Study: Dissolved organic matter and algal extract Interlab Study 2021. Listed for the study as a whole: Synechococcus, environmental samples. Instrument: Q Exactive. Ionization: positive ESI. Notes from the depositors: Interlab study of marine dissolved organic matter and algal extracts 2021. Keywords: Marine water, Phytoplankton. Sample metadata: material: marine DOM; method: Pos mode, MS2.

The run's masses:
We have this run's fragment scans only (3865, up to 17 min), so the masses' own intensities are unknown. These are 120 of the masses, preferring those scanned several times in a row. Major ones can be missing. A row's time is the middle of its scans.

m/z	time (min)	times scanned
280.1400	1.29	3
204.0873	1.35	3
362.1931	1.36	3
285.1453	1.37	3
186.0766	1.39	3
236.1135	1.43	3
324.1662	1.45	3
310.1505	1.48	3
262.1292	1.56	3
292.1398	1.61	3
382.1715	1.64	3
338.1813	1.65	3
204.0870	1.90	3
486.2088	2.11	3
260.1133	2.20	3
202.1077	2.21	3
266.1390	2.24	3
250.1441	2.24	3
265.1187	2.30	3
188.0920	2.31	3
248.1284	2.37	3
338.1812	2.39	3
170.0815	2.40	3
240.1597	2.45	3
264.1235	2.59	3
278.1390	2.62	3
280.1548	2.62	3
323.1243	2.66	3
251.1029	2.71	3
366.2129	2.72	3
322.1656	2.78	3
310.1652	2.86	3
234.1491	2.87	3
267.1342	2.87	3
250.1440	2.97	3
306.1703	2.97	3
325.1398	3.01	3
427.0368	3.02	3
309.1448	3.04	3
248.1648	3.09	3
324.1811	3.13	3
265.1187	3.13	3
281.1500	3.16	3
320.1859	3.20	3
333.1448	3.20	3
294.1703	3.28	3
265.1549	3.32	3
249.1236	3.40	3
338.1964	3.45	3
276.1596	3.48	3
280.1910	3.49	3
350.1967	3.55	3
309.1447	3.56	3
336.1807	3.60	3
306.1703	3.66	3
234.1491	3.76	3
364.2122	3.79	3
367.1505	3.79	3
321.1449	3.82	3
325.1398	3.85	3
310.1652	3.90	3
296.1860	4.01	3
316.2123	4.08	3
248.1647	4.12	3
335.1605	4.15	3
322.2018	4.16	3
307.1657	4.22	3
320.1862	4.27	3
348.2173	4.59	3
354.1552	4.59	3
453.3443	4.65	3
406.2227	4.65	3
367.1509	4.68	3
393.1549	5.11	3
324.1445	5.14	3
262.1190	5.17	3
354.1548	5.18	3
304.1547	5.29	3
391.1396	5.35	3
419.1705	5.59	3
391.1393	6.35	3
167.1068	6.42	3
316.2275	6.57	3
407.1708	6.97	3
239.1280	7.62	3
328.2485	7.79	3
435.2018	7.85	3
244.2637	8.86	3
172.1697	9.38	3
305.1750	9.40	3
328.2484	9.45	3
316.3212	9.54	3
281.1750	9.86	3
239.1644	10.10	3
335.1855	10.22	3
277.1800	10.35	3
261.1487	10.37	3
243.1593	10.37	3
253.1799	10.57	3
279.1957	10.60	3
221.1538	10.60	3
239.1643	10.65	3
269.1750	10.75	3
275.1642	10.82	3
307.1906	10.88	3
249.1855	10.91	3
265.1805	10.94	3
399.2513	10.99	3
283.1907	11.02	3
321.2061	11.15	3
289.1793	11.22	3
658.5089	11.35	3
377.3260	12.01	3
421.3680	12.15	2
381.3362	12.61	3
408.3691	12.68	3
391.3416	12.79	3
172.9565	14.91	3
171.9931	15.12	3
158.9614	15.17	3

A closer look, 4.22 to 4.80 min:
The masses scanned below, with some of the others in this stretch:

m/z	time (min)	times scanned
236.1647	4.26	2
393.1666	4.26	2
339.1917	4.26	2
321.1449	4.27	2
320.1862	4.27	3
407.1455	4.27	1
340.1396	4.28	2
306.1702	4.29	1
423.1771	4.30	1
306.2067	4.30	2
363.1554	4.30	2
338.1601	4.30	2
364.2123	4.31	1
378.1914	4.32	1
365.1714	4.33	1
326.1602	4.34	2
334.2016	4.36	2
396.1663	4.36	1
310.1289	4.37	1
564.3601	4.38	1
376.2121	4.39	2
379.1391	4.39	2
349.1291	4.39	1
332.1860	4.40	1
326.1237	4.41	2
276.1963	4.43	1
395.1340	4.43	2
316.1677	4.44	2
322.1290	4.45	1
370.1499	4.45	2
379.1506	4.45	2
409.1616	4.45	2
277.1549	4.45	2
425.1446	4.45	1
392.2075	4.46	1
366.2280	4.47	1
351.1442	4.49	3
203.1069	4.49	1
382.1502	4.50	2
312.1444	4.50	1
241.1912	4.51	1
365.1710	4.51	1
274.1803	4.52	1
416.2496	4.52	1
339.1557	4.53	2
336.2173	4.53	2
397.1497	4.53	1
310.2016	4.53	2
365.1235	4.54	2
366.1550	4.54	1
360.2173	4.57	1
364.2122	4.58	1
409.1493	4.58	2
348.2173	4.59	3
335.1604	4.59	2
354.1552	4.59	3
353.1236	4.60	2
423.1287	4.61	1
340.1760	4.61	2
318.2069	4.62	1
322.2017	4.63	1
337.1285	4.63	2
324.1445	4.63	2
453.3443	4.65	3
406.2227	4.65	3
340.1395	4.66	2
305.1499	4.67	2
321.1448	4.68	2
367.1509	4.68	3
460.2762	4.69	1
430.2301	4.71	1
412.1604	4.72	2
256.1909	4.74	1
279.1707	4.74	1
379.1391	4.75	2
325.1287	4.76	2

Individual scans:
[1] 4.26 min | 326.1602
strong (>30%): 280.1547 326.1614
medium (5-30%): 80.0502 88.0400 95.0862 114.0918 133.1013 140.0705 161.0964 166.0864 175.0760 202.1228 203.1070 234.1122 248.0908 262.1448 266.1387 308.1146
Likely formula C16H23NO6 ([M+H]+, ion C16H24NO6+). Estimated probability 0.93. Likely class: Carboxylic acids and derivatives.
Chance of each structure for C16H23NO6 [M+H]+:
COC(=O)CC1C(C(C)=CC=CC(C)C(=O)O)CNC1C(=O)O (in silico) (9%)
CC(=CC=CC(C)(C)C(=O)O)C1CNC(C(=O)O)C1CC(=O)O (6%)
COC(=O)C(C)C=CC=C(C)C1CNC(C(=O)O)C1CC(=O)O (in silico) (3%)
not listed (82%)
Assigned peaks:
326.1614 = C16H24NO6+ (precursor)
280.1547 = C15H22NO4+
266.1387 = C14H20NO4+
262.1448 = C15H20NO3+
234.1122 = C13H16NO3+
203.1070 = C13H15O2+
202.1228 = C13H16NO+
175.0760 = C11H11O2+
166.0864 = C9H12NO2+
161.0964 = C11H13O+
140.0705 = C7H10NO2+
114.0918 = C6H12NO+
95.0862 = C7H11+
88.0400 = C3H6NO2+
80.0502 = C5H6N+

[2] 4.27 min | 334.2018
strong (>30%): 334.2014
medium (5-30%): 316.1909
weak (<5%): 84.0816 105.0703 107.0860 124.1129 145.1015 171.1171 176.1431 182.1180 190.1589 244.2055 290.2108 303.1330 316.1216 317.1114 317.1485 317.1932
Likely formula C19H27NO4 ([M+H]+, ion C19H28NO4+). Estimated probability 0.90.
Chance of each structure for C19H27NO4 [M+H]+:
Drotebanol, COc1ccc2c(c1OC)C13CCN(C)C(C2)C1(O)CCC(O)C3 (50%)
Methiosetin, CC(O)C1C(=O)C(=C(O)C2C(C)C=CC3CCCCC32)C(=O)N1C (12%)
not listed (38%)
Assigned peaks:
334.2014 = C19H28NO4+ (precursor)
316.1909 = C19H26NO3+
290.2108 = C18H28NO2+
244.2055 = C17H26N+
190.1589 = C13H20N+
182.1180 = C10H16NO2+
176.1431 = C12H18N+
171.1171 = C13H15+
145.1015 = C11H13+
124.1129 = C8H14N+
107.0860 = C8H11+
105.0703 = C8H9+
84.0816 = C5H10N+

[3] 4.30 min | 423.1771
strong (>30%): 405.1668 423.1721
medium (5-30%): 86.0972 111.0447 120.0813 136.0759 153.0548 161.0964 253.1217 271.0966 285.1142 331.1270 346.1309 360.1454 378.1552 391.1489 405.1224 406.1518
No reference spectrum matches. Formula: undetermined. Losses from the precursor: NH3 to 406.1518, H2O to 405.1668, CH3NO to 378.1552. By mass alone: 120.0813 C8H10N+, 111.0447 C6H7O2+, 86.0972 C5H12N+.

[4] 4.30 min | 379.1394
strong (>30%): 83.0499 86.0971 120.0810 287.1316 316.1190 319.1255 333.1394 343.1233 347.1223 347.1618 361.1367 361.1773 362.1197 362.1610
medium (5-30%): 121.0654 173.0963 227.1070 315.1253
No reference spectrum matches. Formula: undetermined. Losses from the precursor: CH2O2 + H2O to 315.1253. By mass alone: 121.0654 C8H9O+, 120.0810 C8H10N+, 86.0971 C5H12N+, 83.0499 C5H7O+.

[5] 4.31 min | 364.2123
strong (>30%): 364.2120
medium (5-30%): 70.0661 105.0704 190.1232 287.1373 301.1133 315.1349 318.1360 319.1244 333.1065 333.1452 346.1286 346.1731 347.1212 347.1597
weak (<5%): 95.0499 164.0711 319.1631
The ion is C20H30NO5+.

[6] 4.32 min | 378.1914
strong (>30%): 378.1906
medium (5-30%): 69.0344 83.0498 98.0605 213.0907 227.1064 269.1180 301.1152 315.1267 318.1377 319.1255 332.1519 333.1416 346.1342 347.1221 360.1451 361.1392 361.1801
The ion is C20H28NO6+. This scan alone may not settle the call.

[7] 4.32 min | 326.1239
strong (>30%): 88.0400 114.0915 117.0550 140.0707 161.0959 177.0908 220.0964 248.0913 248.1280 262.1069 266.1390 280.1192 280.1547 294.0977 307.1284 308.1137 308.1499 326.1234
Likely formula C15H19NO7 ([M+H]+, ion C15H20NO7+). Estimated probability 0.87.
Chance of each structure for C15H19NO7 [M+H]+:
O=C(O)CCCC(NC(Cc1ccc(O)cc1)C(=O)O)C(=O)O (10%)
not listed (90%)
Assigned peaks:
326.1234 = C15H20NO7+ (precursor)
308.1137 = C15H18NO6+
294.0977 = C14H16NO6+
280.1192 = C14H18NO5+
262.1069 = C14H16NO4+
248.1280 = C14H18NO3+
248.0913 = C13H14NO4+
220.0964 = C12H14NO3+
177.0908 = C11H13O2+
161.0959 = C11H13O+
140.0707 = C7H10NO2+
117.0550 = C5H9O3+
114.0915 = C6H12NO+
88.0400 = C3H6NO2+

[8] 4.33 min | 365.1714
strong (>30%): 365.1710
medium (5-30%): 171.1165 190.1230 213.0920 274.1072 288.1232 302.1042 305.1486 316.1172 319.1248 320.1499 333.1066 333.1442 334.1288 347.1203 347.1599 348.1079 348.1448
The ion is C18H25N2O6+. Estimated probability 0.91.
Assigned peaks:
365.1710 = C18H25N2O6+ (precursor)
348.1448 = C18H22NO6+
347.1599 = C18H23N2O5+
334.1288 = C17H20NO6+
333.1442 = C17H21N2O5+
320.1499 = C17H22NO5+
302.1042 = C16H16NO5+
288.1232 = C16H18NO4+
274.1072 = C15H16NO4+
213.0920 = C14H13O2+
190.1230 = C12H16NO+
171.1165 = C13H15+

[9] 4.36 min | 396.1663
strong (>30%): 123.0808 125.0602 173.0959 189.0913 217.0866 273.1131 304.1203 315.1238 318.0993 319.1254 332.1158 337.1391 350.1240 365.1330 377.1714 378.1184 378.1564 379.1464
Best ion formula, uncertain: C19H26NO8+. Estimated probability 0.84.
Assigned peaks:
378.1564 = C19H24NO7+
350.1240 = C17H20NO7+
332.1158 = C17H18NO6+
318.0993 = C16H16NO6+
315.1238 = C18H19O5+
304.1203 = C16H18NO5+
273.1131 = C16H17O4+
217.0866 = C13H13O3+
189.0913 = C12H13O2+
173.0959 = C12H13O+
125.0602 = C7H9O2+

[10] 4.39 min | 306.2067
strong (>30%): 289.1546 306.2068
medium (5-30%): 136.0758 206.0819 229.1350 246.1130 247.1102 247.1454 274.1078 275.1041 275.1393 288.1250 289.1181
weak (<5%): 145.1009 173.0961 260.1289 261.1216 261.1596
Best ion formula, uncertain: C18H28NO3+. This spectrum alone may not be enough to confirm it.

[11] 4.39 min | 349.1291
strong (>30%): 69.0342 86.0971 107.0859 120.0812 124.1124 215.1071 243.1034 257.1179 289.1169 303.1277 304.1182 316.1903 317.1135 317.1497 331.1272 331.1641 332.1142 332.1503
Likely metal adduct ion. Estimated probability 0.52.

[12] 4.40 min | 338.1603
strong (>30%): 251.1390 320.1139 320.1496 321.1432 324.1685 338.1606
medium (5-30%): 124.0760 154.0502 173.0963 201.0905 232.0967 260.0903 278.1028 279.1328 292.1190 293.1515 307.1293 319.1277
Best ion formula, uncertain: C17H24NO6+. Estimated probability 0.67.
Assigned peaks:
338.1606 = C17H24NO6+ (precursor)
320.1496 = C17H22NO5+
292.1190 = C15H18NO5+
278.1028 = C14H16NO5+
232.0967 = C13H14NO3+
173.0963 = C12H13O+
154.0502 = C7H8NO3+
124.0760 = C7H10NO+

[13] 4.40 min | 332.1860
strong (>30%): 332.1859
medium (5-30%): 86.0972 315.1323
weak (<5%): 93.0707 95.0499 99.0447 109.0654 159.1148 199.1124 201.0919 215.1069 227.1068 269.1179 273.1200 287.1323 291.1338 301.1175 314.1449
Best ion formula, uncertain: C19H26NO4+. Estimated probability 0.89.
Assigned peaks:
332.1859 = C19H26NO4+ (precursor)
269.1179 = C17H17O3+
227.1068 = C15H15O2+
215.1069 = C14H15O2+
201.0919 = C13H13O2+
199.1124 = C14H15O+
109.0654 = C7H9O+
99.0447 = C5H7O2+
95.0499 = C6H7O+
93.0707 = C7H9+

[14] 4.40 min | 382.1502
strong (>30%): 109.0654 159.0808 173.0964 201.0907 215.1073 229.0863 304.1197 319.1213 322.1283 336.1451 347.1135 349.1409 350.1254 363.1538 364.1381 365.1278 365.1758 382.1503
The ion is C18H24NO8+. Estimated probability 1.00.
Assigned peaks:
382.1503 = C18H24NO8+ (precursor)
350.1254 = C17H20NO7+
347.1135 = C18H19O7+
336.1451 = C17H22NO6+
322.1283 = C16H20NO6+
304.1197 = C16H18NO5+
229.0863 = C14H13O3+
215.1073 = C14H15O2+
201.0907 = C13H13O2+
173.0964 = C12H13O+
159.0808 = C11H11O+
109.0654 = C7H9O+

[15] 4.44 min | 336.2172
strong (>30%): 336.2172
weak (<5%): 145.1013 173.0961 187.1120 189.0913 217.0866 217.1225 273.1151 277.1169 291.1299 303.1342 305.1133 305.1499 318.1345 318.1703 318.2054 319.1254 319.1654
Best ion formula, uncertain: C19H30NO4+.

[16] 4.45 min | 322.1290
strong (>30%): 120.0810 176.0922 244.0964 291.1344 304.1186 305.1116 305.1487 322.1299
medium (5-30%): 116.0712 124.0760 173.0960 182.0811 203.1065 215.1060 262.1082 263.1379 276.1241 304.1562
Best ion formula, uncertain: C16H20NO6+. Estimated probability 0.72.
Assigned peaks:
322.1299 = C16H20NO6+ (precursor)
304.1186 = C16H18NO5+
276.1241 = C15H18NO4+
262.1082 = C14H16NO4+
244.0964 = C14H14NO3+
203.1065 = C13H15O2+
182.0811 = C9H12NO3+
176.0922 = C7H14NO4+
173.0960 = C12H13O+
124.0760 = C7H10NO+
120.0810 = C8H10N+
116.0712 = C5H10NO2+

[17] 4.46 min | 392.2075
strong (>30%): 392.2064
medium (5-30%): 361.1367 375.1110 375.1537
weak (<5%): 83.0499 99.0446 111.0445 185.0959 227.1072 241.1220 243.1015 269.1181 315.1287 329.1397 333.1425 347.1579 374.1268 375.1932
Best ion formula, uncertain: C21H30NO6+. This scan alone may not settle the call. Estimated probability 0.85.
Assigned peaks:
392.2064 = C21H30NO6+ (precursor)
329.1397 = C19H21O5+
243.1015 = C15H15O3+
241.1220 = C16H17O2+
227.1072 = C15H15O2+
185.0959 = C13H13O+
111.0445 = C6H7O2+
99.0446 = C5H7O2+
83.0499 = C5H7O+

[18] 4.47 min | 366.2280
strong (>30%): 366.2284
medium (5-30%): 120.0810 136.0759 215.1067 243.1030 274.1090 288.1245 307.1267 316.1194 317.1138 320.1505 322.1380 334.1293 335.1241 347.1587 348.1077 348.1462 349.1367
The ion is C20H32NO5+.

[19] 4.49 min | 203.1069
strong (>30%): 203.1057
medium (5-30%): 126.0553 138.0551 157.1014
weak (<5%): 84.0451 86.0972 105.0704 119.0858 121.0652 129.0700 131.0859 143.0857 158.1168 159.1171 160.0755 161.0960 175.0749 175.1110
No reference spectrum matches. Formula: undetermined. Losses from the precursor: C2H4 to 175.0749, C2H2O to 161.0960, CH2O2 to 157.1014, C2H4O2 to 143.0857. By mass alone: 159.1171 C12H15+, 157.1014 C12H13+, 143.0857 C11H11+, 131.0859 C10H11+, 129.0700 C10H9+, 119.0858 C9H11+, 105.0704 C8H9+, 86.0972 C5H12N+.

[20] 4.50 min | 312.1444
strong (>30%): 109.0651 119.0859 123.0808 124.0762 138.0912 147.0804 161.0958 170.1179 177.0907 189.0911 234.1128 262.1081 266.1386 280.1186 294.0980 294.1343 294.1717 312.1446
Likely formula C15H21NO6 ([M+H]+, ion C15H22NO6+). Estimated probability 0.84.
Chance of each structure for C15H21NO6 [M+H]+:
Domoic acid, CC(=CC=CC(C)C(=O)O)C1CNC(C(=O)O)C1CC(=O)O (44%)
not listed (56%)
Assigned peaks:
312.1446 = C15H22NO6+ (precursor)
294.1343 = C15H20NO5+
280.1186 = C14H18NO5+
266.1386 = C14H20NO4+
262.1081 = C14H16NO4+
234.1128 = C13H16NO3+
189.0911 = C12H13O2+
177.0907 = C11H13O2+
170.1179 = C9H16NO2+
161.0958 = C11H13O+
147.0804 = C10H11O+
138.0912 = C8H12NO+
124.0762 = C7H10NO+
119.0859 = C9H11+
109.0651 = C7H9O+

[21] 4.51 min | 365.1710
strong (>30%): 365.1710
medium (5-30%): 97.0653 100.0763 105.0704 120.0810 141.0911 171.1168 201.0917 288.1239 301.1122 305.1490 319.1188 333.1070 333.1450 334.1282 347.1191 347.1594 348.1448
Best ion formula, uncertain: C18H25N2O6+. This scan alone may not settle the call. Estimated probability 0.71.
Assigned peaks:
365.1710 = C18H25N2O6+ (precursor)
348.1448 = C18H22NO6+
334.1282 = C17H20NO6+
333.1450 = C17H21N2O5+
319.1188 = C17H19O6+
305.1490 = C16H21N2O4+
288.1239 = C16H18NO4+
201.0917 = C13H13O2+
171.1168 = C13H15+
141.0911 = C8H13O2+
120.0810 = C8H10N+
105.0704 = C8H9+
100.0763 = C5H10NO+
97.0653 = C6H9O+

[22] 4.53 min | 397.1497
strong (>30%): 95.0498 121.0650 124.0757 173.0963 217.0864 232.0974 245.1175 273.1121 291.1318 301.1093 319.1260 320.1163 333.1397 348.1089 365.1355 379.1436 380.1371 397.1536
Best ion formula, uncertain: C19H25O9+. Estimated probability 0.69.
Chance of each structure for C19H24O9 [M+H]+:
Hirsutolide, CC(=O)OCC1=C2C(=CC3(C)CCC(O)(O3)C(C)(O)CC2OC(C)=O)OC1=O (37%)
CC(=O)OC1C(=O)C(C)=CC2OC3C(O)C(OC(C)=O)C(C)(C34CO4)C21CO (7%)
CC1=CC2OC3C(OC(=O)CCC(=O)O)CC(C)(C34CO4)C2(CO)C(O)C1=O (5%)
not listed (51%)
Assigned peaks:
397.1536 = C19H25O9+ (precursor)
301.1093 = C17H17O5+
273.1121 = C16H17O4+
245.1175 = C15H17O3+
217.0864 = C13H13O3+
173.0963 = C12H13O+
121.0650 = C8H9O+
95.0498 = C6H7O+

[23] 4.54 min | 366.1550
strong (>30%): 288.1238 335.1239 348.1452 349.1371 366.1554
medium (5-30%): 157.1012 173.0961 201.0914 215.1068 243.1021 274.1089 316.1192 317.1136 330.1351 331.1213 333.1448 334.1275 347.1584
Likely formula C18H23NO7 ([M+H]+, ion C18H24NO7+). Estimated probability 0.82.
Assigned peaks:
366.1554 = C18H24NO7+ (precursor)
348.1452 = C18H22NO6+
330.1351 = C18H20NO5+
316.1192 = C17H18NO5+
288.1238 = C16H18NO4+
274.1089 = C15H16NO4+
243.1021 = C15H15O3+
215.1068 = C14H15O2+
201.0914 = C13H13O2+
173.0961 = C12H13O+
157.1012 = C12H13+

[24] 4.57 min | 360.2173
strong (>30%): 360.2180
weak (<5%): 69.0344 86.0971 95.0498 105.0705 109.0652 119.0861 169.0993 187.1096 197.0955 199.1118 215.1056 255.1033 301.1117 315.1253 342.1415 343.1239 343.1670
Best ion formula, uncertain: C21H30NO4+. This scan alone may not settle the call. Estimated probability 0.77.
Assigned peaks:
360.2180 = C21H30NO4+ (precursor)
199.1118 = C14H15O+
119.0861 = C9H11+
109.0652 = C7H9O+
105.0705 = C8H9+
95.0498 = C6H7O+
86.0971 = C5H12N+
69.0344 = C4H5O+

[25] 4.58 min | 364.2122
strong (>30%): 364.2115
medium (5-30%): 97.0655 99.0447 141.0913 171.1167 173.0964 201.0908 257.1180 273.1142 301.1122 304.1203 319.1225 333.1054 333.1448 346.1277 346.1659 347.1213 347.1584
The ion is C20H30NO5+.

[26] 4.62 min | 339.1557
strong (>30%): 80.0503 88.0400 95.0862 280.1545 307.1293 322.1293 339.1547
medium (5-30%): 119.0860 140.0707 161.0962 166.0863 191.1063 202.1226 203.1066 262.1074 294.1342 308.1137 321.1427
Best ion formula, uncertain: C16H23N2O6+. Estimated probability 0.75.
Assigned peaks:
339.1547 = C16H23N2O6+ (precursor)
322.1293 = C16H20NO6+
308.1137 = C15H18NO6+
307.1293 = C15H19N2O5+
294.1342 = C15H20NO5+
280.1545 = C15H22NO4+
262.1074 = C14H16NO4+
203.1066 = C13H15O2+
202.1226 = C13H16NO+
191.1063 = C12H15O2+
166.0863 = C9H12NO2+
161.0962 = C11H13O+
140.0707 = C7H10NO2+
119.0860 = C9H11+
95.0862 = C7H11+
88.0400 = C3H6NO2+
80.0503 = C5H6N+

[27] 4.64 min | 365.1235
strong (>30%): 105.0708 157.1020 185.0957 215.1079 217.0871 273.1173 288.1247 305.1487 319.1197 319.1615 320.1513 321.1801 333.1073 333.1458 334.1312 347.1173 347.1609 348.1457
The ion is C18H21O8+. This scan alone may not settle the call.

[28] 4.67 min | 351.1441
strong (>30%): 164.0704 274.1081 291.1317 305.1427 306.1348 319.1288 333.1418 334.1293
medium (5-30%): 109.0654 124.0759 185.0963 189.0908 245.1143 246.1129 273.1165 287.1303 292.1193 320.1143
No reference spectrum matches. Formula: undetermined. Losses from the precursor: CH2O2 + H2O to 287.1303, C6H10O5 to 189.0908. By mass alone: 109.0654 C7H9O+.

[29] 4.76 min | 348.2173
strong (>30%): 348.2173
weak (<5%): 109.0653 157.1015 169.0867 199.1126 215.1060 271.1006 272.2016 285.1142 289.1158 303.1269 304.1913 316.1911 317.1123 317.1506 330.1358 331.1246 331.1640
Best ion formula, uncertain: C20H30NO4+. Estimated probability 0.82.
Assigned peaks:
348.2173 = C20H30NO4+ (precursor)
316.1911 = C19H26NO3+
304.1913 = C18H26NO3+
272.2016 = C18H26NO+
199.1126 = C14H15O+
169.0867 = C9H13O3+
157.1015 = C12H13+
109.0653 = C7H9O+

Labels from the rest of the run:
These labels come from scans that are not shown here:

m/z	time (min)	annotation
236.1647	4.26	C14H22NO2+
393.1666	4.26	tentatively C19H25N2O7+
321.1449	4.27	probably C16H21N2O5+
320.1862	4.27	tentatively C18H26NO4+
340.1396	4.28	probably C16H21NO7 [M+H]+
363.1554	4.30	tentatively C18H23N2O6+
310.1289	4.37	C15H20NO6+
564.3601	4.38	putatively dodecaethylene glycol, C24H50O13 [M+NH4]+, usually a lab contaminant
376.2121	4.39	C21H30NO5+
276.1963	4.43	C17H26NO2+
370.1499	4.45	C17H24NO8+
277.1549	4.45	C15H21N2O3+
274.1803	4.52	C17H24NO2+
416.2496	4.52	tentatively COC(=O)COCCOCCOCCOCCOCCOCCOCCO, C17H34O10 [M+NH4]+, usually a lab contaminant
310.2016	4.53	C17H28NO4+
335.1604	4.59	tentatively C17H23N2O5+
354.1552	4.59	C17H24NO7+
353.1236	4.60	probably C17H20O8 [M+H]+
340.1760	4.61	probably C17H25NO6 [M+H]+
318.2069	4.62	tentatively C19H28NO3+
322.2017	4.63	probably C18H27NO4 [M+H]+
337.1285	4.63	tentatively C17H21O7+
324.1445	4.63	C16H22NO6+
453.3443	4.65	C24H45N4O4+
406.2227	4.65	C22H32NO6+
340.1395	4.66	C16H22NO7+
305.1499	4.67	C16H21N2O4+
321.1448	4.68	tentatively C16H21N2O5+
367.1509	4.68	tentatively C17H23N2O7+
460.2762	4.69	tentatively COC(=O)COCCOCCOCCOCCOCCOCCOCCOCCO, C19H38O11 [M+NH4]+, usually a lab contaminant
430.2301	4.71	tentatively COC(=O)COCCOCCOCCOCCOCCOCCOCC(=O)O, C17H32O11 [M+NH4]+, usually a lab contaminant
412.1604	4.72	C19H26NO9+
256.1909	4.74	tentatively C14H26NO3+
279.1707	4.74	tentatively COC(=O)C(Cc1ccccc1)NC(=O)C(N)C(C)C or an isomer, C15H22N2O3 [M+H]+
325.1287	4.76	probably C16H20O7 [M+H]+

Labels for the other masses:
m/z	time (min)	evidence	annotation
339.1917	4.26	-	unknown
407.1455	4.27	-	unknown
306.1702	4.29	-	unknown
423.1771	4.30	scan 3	unknown
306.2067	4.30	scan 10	tentatively C18H28NO3+
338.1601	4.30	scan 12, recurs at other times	tentatively C17H24NO6+ (perhaps background, or a peak's tail)
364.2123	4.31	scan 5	probably C20H30NO5+
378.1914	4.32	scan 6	probably C20H28NO6+
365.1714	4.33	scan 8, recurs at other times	C18H25N2O6+ (perhaps background, or a peak's tail)
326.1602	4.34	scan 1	probably C16H23NO6 [M+H]+
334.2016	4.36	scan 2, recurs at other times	probably C19H27NO4 [M+H]+ (perhaps background, or a peak's tail)
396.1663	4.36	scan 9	tentatively C19H26NO8+
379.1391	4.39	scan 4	unknown
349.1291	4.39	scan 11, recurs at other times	probably a metal adduct ion (perhaps background, or a peak's tail)
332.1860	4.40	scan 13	tentatively C19H26NO4+
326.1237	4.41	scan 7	probably C15H19NO7 [M+H]+
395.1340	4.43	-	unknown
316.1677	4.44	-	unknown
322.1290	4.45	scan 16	tentatively C16H20NO6+
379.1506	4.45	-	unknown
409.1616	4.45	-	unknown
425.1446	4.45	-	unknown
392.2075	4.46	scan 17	tentatively C21H30NO6+
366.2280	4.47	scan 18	probably C20H32NO5+
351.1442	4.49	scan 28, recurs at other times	unknown (perhaps background, or a peak's tail)
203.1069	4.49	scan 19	unknown
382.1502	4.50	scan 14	C18H24NO8+
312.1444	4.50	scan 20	probably C15H21NO6 [M+H]+
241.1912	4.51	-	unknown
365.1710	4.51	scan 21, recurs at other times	tentatively C18H25N2O6+ (perhaps background, or a peak's tail)
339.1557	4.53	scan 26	tentatively C16H23N2O6+
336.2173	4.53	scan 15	tentatively C19H30NO4+
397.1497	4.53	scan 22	tentatively C19H25O9+
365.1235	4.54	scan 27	probably C18H21O8+
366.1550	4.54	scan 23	probably C18H23NO7 [M+H]+
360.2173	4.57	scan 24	tentatively C21H30NO4+
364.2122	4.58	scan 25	probably C20H30NO5+
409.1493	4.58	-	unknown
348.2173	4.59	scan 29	tentatively C20H30NO4+
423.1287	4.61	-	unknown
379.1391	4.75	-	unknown